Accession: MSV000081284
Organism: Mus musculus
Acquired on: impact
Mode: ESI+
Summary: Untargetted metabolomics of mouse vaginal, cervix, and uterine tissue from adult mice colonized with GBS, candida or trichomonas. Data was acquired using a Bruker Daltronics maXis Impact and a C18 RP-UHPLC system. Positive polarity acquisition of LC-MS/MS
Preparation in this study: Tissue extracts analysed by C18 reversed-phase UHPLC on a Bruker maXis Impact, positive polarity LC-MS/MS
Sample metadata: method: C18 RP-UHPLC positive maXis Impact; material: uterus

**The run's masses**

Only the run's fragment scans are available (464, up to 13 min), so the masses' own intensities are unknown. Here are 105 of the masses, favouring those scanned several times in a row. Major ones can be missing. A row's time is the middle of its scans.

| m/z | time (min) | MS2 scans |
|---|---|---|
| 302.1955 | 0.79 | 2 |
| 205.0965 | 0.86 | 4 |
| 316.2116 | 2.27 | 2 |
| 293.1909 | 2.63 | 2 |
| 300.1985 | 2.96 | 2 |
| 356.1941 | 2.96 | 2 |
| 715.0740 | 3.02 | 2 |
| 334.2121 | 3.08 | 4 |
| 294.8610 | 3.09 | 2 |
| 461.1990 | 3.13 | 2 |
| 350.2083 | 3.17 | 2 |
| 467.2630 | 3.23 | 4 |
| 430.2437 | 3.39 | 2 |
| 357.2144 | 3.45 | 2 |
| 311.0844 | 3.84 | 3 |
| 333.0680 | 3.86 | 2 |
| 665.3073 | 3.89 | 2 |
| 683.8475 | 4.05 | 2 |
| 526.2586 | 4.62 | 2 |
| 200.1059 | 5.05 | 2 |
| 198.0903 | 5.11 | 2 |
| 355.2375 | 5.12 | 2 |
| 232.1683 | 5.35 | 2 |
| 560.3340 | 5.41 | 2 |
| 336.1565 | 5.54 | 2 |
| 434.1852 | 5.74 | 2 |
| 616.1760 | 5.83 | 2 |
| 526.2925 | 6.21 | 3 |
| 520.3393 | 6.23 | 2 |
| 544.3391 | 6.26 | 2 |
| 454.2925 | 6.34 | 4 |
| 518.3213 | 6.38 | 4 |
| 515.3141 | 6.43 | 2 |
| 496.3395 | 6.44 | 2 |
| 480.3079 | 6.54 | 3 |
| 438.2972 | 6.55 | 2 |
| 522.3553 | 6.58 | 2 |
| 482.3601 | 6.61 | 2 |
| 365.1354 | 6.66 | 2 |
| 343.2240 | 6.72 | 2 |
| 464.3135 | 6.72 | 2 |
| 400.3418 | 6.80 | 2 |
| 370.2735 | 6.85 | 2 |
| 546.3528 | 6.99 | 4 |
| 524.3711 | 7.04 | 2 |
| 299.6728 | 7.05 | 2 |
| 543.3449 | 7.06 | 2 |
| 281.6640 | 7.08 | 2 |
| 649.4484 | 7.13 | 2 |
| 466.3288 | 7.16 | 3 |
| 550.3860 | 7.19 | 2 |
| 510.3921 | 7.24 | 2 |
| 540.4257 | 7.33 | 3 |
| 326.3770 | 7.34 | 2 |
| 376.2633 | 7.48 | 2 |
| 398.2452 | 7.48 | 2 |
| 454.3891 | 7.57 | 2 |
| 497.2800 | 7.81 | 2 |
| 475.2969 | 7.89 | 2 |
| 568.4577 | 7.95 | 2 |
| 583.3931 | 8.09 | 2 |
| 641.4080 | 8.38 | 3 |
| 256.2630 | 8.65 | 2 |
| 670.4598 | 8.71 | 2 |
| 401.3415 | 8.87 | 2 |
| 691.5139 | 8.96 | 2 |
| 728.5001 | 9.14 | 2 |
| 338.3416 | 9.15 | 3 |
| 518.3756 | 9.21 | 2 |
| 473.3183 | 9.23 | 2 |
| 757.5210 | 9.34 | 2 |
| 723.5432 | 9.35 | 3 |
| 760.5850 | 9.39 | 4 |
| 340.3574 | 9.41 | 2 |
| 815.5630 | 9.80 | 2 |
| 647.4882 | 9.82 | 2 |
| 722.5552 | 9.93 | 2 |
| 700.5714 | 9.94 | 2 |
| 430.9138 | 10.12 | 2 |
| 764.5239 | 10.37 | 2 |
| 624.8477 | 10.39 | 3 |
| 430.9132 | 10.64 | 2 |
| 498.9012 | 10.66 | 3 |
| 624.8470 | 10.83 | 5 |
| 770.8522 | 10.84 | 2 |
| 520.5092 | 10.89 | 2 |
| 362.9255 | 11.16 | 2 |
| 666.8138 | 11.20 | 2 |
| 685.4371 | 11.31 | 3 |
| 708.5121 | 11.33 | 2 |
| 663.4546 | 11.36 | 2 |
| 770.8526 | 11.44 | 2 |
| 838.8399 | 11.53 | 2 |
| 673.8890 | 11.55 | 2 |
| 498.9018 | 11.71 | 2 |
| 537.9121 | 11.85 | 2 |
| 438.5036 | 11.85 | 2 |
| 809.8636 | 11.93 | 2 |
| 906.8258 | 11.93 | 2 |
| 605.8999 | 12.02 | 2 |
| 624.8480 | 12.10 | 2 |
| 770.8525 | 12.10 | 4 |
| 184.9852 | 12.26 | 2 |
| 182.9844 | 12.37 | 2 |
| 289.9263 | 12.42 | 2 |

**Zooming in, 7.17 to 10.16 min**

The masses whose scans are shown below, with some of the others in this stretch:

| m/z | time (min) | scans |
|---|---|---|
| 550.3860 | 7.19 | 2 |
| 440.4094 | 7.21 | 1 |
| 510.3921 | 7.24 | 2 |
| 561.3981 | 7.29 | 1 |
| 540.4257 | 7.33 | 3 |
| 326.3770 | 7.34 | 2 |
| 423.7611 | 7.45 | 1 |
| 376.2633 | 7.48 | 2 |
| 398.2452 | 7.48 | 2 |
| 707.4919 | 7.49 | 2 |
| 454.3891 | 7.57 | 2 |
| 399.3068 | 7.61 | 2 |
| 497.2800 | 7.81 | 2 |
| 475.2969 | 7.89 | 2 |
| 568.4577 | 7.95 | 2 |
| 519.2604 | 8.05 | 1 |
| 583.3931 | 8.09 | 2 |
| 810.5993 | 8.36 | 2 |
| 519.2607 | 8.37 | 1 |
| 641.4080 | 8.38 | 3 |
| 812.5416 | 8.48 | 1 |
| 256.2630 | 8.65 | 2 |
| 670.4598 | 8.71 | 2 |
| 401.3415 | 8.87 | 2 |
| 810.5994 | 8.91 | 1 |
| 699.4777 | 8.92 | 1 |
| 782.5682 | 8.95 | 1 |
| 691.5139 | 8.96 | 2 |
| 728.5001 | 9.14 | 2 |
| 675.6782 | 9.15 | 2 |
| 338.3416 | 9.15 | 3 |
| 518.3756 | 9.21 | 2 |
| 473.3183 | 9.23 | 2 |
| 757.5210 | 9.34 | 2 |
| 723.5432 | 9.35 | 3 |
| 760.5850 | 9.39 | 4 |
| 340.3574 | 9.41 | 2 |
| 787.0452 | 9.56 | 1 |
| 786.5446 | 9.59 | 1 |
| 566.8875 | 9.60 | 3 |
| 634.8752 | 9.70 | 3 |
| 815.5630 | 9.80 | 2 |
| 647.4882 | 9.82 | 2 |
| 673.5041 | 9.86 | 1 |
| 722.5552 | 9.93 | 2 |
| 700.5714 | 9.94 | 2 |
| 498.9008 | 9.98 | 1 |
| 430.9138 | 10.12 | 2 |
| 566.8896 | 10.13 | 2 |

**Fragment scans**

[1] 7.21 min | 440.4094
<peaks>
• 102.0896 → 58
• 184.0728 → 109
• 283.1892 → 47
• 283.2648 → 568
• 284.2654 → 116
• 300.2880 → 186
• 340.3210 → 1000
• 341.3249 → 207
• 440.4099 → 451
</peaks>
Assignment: C27H54NO3+; most likely C27H53NO3 as [M+H]+. No structure assigned. (p = 0.90). Class: Fatty Acyls. This scan alone may not settle the call.
Peak assignments:
440.4099 C27H54NO3+ (precursor)
340.3210 C21H42NO2+
300.2880 C18H38NO2+
Structure candidates for C27H53NO3 [M+H]+, most likely first:
0.19 CCCCCCCCCCCCCCCC(=O)OCCN1C(C)(C)CC(O)CC1(C)C (in silico)
0.81 not listed

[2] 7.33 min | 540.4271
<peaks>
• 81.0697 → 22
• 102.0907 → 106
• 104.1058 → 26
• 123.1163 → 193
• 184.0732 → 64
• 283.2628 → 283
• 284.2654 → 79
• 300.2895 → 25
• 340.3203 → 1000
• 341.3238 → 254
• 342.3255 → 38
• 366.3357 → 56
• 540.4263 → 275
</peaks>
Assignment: C31H58NO6+; most likely C31H57NO6 as [M+H]+. No structure assigned. (p = 0.81). Class: Fatty Acyls.
Peak assignments:
540.4263 C31H58NO6+ (precursor)
366.3357 C23H44NO2+
340.3203 C21H42NO2+
283.2628 C18H35O2+
123.1163 C9H15+
102.0907 C5H12NO+
Structure candidates for C31H57NO6 [M+H]+, most likely first:
0.23 CCCCCCCCCCCCCCCC(=O)OCCN1C(C)(C)CC(OC(=O)CCC(=O)O)CC1(C)C (in silico)
0.77 not listed

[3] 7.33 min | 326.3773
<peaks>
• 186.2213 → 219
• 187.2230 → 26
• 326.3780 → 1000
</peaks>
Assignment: Likely Didecyl-dimethylammonium, CCCCCCCCCC[N+](C)(C)CCCCCCCCCC or a close isomer (C22H48N, [M]+). (p = 0.80). Class: Organonitrogen compounds. This scan alone may not settle the call.
Peak assignments:
326.3780 C22H48N+ (precursor)
186.2213 C12H28N+

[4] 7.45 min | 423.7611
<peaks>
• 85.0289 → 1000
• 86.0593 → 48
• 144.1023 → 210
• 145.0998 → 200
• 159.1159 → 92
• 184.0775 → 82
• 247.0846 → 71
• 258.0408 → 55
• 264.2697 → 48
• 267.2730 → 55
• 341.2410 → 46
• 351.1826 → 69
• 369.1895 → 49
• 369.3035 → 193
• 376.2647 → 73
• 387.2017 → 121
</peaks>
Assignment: Small ions: 159.1159 C12H15+, 145.0998 C11H13+, 85.0289 C4H5O2+. Formula: undetermined. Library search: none.

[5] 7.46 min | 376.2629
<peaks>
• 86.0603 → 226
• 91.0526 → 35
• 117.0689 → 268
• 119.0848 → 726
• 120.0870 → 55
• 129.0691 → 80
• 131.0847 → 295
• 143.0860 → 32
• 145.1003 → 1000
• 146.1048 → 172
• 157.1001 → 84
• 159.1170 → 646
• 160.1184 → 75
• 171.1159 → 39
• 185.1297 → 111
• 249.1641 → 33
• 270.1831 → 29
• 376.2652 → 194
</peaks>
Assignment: C26H34NO+; most likely C26H33NO as [M+H]+. No structure assigned. (p = 0.88).
Peak assignments:
376.2652 C26H34NO+ (precursor)
159.1170 C12H15+
157.1001 C12H13+
145.1003 C11H13+
131.0847 C10H11+
129.0691 C10H9+
119.0848 C9H11+
117.0689 C9H9+
86.0603 C4H8NO+

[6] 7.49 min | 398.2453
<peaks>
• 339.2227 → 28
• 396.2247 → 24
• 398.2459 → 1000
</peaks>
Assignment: Comes out with scan 5, and the two masses fit one molecule, C26H33NO, as [M+H]+ there and [M+Na]+ here. So this ion is probably C26H33NNaO+.

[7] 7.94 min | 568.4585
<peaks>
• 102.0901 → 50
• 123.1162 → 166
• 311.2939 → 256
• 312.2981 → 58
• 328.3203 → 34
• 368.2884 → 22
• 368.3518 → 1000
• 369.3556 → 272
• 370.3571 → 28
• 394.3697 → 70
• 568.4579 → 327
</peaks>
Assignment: C33H62NO6+; most likely C33H61NO6 as [M+H]+. No structure assigned. (p = 0.85).
Peak assignments:
568.4579 C33H62NO6+ (precursor)
368.3518 C23H46NO2+
311.2939 C20H39O2+
123.1162 C9H15+
102.0901 C5H12NO+
Structure candidates for C33H61NO6 [M+H]+, most likely first:
0.21 CCCCCCCCCCCCCCCCCC(=O)OCCN1C(C)(C)CC(OC(=O)CCC(=O)O)CC1(C)C (in silico)
0.79 not listed

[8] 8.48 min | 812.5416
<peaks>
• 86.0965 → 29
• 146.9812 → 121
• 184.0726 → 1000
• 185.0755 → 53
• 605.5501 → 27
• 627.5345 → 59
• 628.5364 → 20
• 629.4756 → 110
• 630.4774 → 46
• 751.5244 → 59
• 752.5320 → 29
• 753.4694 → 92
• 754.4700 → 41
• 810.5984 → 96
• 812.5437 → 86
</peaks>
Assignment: The ion is C44H79NO10P+. (p = 0.92). Class: Glycerophospholipids. This scan alone may not settle the call.
Peak assignments:
812.5437 C44H79NO10P+ (precursor)
753.4694 C41H70O10P+ loss of C3H9N
751.5244 C43H76O8P+ loss of CH3NO2
627.5345 C41H71O4+
184.0726 C5H15NO4P+

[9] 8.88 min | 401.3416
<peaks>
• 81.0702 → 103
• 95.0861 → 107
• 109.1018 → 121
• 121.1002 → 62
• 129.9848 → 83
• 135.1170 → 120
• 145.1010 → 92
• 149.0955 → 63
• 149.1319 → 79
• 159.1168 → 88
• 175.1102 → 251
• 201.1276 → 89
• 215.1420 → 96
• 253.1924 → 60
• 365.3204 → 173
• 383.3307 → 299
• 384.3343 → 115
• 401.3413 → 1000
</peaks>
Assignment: Likely 7-Oxocholesterol, CC(C)CCCC(C)C1CCC2C3C(=O)C=C4CC(O)CCC4(C)C3CCC12C or a close isomer (C27H44O2, [M+H]+). (p = 0.83). Class: Steroids and steroid derivatives.
Peak assignments:
401.3413 C27H45O2+ (precursor)
383.3307 C27H43O+ loss of H2O
365.3204 C27H41+ loss of 2 H2O
215.1420 C15H19O+
201.1276 C14H17O+
175.1102 C12H15O+
159.1168 C12H15+
149.1319 C11H17+
149.0955 C10H13O+
145.1010 C11H13+
135.1170 C10H15+
121.1002 C9H13+
95.0861 C7H11+
81.0702 C6H9+
Structure candidates for C27H44O2 [M+H]+, most likely first:
0.40 7-Oxocholesterol, CC(C)CCCC(C)C1CCC2C3C(=O)C=C4CC(O)CCC4(C)C3CCC12C
0.12 5alpha-Cholestane-3,6-dione, CC(C)CCCC(C)C1CCC2C3CC(=O)C4CC(=O)CCC4(C)C3CCC12C
0.05 alfacalcidol, C=C1C(=CC=C2CCCC3(C)C2CCC3C(C)CCCC(C)C)CC(O)CC1O
0.05 CC(C)CCCC(C)C1CCC2C3C(C=O)=C4CC(O)CCC4(C)C3CCC12C
0.03 CC(C)CCCC(C)C1CCC2C3CC=C4CC(O)CC(=O)C4(C)C3CCC12C
0.35 not listed

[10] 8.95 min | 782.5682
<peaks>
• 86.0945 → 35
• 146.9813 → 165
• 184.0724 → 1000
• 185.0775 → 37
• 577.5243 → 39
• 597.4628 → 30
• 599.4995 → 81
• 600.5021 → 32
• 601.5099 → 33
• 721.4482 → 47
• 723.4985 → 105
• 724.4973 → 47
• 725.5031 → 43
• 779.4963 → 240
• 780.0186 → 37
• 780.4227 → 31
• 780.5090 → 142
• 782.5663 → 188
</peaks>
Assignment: Tentative composition C44H81NO8P+. (p = 0.76). Class: Glycerophospholipids.
Peak assignments:
782.5663 C44H81NO8P+ (precursor)
599.4995 C39H67O4+
184.0724 C5H15NO4P+

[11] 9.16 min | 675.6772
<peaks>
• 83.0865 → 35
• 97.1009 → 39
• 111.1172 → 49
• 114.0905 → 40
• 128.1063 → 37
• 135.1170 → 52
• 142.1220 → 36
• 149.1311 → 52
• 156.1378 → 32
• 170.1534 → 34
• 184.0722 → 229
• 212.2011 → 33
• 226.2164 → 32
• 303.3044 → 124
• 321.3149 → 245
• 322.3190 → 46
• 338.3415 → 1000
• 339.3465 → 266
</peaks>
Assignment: Tentative composition C44H87N2O2+. (p = 0.85).
Peak assignments:
338.3415 C22H44NO+
321.3149 C22H41O+
303.3044 C22H39+
149.1311 C11H17+
135.1170 C10H15+
111.1172 C8H15+

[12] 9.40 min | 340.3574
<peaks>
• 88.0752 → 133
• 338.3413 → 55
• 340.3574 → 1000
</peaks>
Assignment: C22H46NO+; most likely C22H45NO as [M+H]+. No structure assigned. (p = 0.93).
Peak assignments:
340.3574 C22H46NO+ (precursor)
88.0752 C4H10NO+
Structure candidates for C22H45NO [M+H]+, most likely first:
0.15 4-octadecylmorpholine, CCCCCCCCCCCCCCCCCCN1CCOCC1
0.04 N-octadecylbutanamide, CCCCCCCCCCCCCCCCCCNC(=O)CCC
0.81 not listed

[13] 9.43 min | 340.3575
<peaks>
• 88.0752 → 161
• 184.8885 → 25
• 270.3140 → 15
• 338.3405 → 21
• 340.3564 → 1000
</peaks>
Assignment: Tentative composition C22H46NO+. (p = 0.57).
Peak assignments:
340.3564 C22H46NO+ (precursor)
270.3140 C18H40N+ loss of C4H6O
88.0752 C4H10NO+

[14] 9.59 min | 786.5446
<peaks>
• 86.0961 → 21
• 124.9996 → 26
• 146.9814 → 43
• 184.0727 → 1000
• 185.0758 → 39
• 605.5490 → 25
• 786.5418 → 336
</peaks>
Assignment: Tentative composition C46H77NO7P+. This ion alone may not settle the call. (p = 0.60).
Peak assignments:
786.5418 C46H77NO7P+ (precursor)
184.0727 C5H15NO4P+

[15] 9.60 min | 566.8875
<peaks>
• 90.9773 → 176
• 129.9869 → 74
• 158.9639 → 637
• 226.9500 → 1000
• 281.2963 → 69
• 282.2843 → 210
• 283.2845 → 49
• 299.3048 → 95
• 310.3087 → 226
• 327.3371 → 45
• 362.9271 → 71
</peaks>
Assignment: Reads as salt cluster ion. (p = 0.80)

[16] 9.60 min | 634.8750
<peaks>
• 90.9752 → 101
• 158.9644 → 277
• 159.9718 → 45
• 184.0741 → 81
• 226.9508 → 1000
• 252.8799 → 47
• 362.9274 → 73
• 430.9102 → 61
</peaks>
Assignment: Reads as salt cluster ion. (p = 0.80)

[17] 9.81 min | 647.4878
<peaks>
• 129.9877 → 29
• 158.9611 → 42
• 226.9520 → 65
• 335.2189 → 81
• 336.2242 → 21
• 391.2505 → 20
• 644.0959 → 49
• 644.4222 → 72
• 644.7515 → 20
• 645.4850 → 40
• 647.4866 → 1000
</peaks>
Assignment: Tentative composition C37H68NaO7+. This scan alone may not settle the call.

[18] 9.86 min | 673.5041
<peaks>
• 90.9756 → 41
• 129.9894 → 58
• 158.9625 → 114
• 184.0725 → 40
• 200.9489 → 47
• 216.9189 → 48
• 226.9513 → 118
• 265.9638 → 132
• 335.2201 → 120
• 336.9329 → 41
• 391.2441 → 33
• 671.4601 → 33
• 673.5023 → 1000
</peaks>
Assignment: Reads as inorganic or metal-containing ion. (p = 0.80)

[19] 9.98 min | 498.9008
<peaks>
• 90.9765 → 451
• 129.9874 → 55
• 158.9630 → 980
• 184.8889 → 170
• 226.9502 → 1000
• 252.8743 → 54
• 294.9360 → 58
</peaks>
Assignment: Reads as salt cluster ion. (p = 0.96)

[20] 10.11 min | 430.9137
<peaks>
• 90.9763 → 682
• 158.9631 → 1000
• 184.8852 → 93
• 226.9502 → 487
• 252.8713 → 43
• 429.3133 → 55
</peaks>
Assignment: Reads as salt cluster ion. (p = 0.84)

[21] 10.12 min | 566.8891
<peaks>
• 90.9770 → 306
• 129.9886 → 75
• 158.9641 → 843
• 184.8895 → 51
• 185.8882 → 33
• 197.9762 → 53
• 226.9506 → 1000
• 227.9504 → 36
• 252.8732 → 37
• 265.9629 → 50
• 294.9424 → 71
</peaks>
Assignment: Reads as salt cluster ion. (p = 0.80)

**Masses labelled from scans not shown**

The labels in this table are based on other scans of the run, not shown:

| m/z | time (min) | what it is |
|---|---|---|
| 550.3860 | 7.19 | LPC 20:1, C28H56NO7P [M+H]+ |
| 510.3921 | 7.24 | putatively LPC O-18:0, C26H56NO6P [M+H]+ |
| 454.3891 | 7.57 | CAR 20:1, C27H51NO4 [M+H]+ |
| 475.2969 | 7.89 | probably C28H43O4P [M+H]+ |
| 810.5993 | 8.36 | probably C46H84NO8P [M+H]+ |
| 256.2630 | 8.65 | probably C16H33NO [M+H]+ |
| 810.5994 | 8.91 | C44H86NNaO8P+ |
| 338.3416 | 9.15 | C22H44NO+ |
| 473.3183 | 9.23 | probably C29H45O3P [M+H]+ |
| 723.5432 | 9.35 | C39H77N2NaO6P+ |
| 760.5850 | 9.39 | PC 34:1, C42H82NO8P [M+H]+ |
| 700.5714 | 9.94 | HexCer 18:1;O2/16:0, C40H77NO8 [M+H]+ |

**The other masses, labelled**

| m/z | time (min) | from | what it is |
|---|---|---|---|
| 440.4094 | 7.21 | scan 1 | probably C27H53NO3 [M+H]+ |
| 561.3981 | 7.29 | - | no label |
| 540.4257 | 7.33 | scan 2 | probably C31H57NO6 [M+H]+ |
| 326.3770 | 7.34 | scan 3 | likely Didecyl-dimethylammonium or an isomer, C22H48N [M]+, usually a lab contaminant |
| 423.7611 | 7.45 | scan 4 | no label |
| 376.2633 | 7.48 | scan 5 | probably C26H33NO [M+H]+ |
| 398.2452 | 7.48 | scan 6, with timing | probably [M+Na]+ of the molecule that gives 376.2633 (C26H33NO) |
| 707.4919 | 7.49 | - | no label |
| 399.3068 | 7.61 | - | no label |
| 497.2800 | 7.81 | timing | probably [M+Na]+ of the molecule that gives 475.2969 (C28H43O4P) |
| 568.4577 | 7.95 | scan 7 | probably C33H61NO6 [M+H]+ |
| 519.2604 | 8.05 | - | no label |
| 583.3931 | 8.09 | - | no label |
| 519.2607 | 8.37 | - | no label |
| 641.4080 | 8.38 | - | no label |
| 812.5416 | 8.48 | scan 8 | probably C44H79NO10P+ |
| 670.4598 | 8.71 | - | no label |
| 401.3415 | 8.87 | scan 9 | likely 7-Oxocholesterol or an isomer, C27H44O2 [M+H]+ |
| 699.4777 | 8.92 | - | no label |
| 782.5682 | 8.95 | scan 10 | tentatively C44H81NO8P+ |
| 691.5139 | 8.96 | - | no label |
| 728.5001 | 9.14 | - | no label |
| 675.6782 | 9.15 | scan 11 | tentatively C44H87N2O2+ |
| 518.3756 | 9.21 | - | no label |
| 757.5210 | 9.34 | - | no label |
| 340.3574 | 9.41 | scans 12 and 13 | probably C22H45NO [M+H]+ |
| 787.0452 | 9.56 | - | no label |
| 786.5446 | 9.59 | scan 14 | tentatively C46H77NO7P+ |
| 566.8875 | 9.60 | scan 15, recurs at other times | probably a salt cluster ion (perhaps background, or a peak's tail) |
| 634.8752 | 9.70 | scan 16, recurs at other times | probably a salt cluster ion (perhaps background, or a peak's tail) |
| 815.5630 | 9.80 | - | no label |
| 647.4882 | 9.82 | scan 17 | tentatively C37H68NaO7+ |
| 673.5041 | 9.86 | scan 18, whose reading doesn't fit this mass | no label |
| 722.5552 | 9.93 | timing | probably [M+Na]+ of the molecule that gives 700.5714 (HexCer 18:1;O2/16:0) |
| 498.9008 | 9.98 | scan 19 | probably a salt cluster ion |
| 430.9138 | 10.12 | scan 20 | probably a salt cluster ion |
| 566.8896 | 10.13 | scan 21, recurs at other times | probably a salt cluster ion (perhaps background, or a peak's tail) |

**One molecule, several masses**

- At 7.48 min, 2 masses probably come from one molecule, C26H33NO: 376.2633 [M+H]+ and 398.2452 [M+Na]+.
- At 7.89 min, 2 masses probably come from one molecule, C28H43O4P: 475.2969 [M+H]+ and 497.2800 [M+Na]+.
- At 9.94 min, 2 masses probably come from one molecule, HexCer 18:1;O2/16:0 (C40H77NO8): 700.5714 [M+H]+ and 722.5552 [M+Na]+.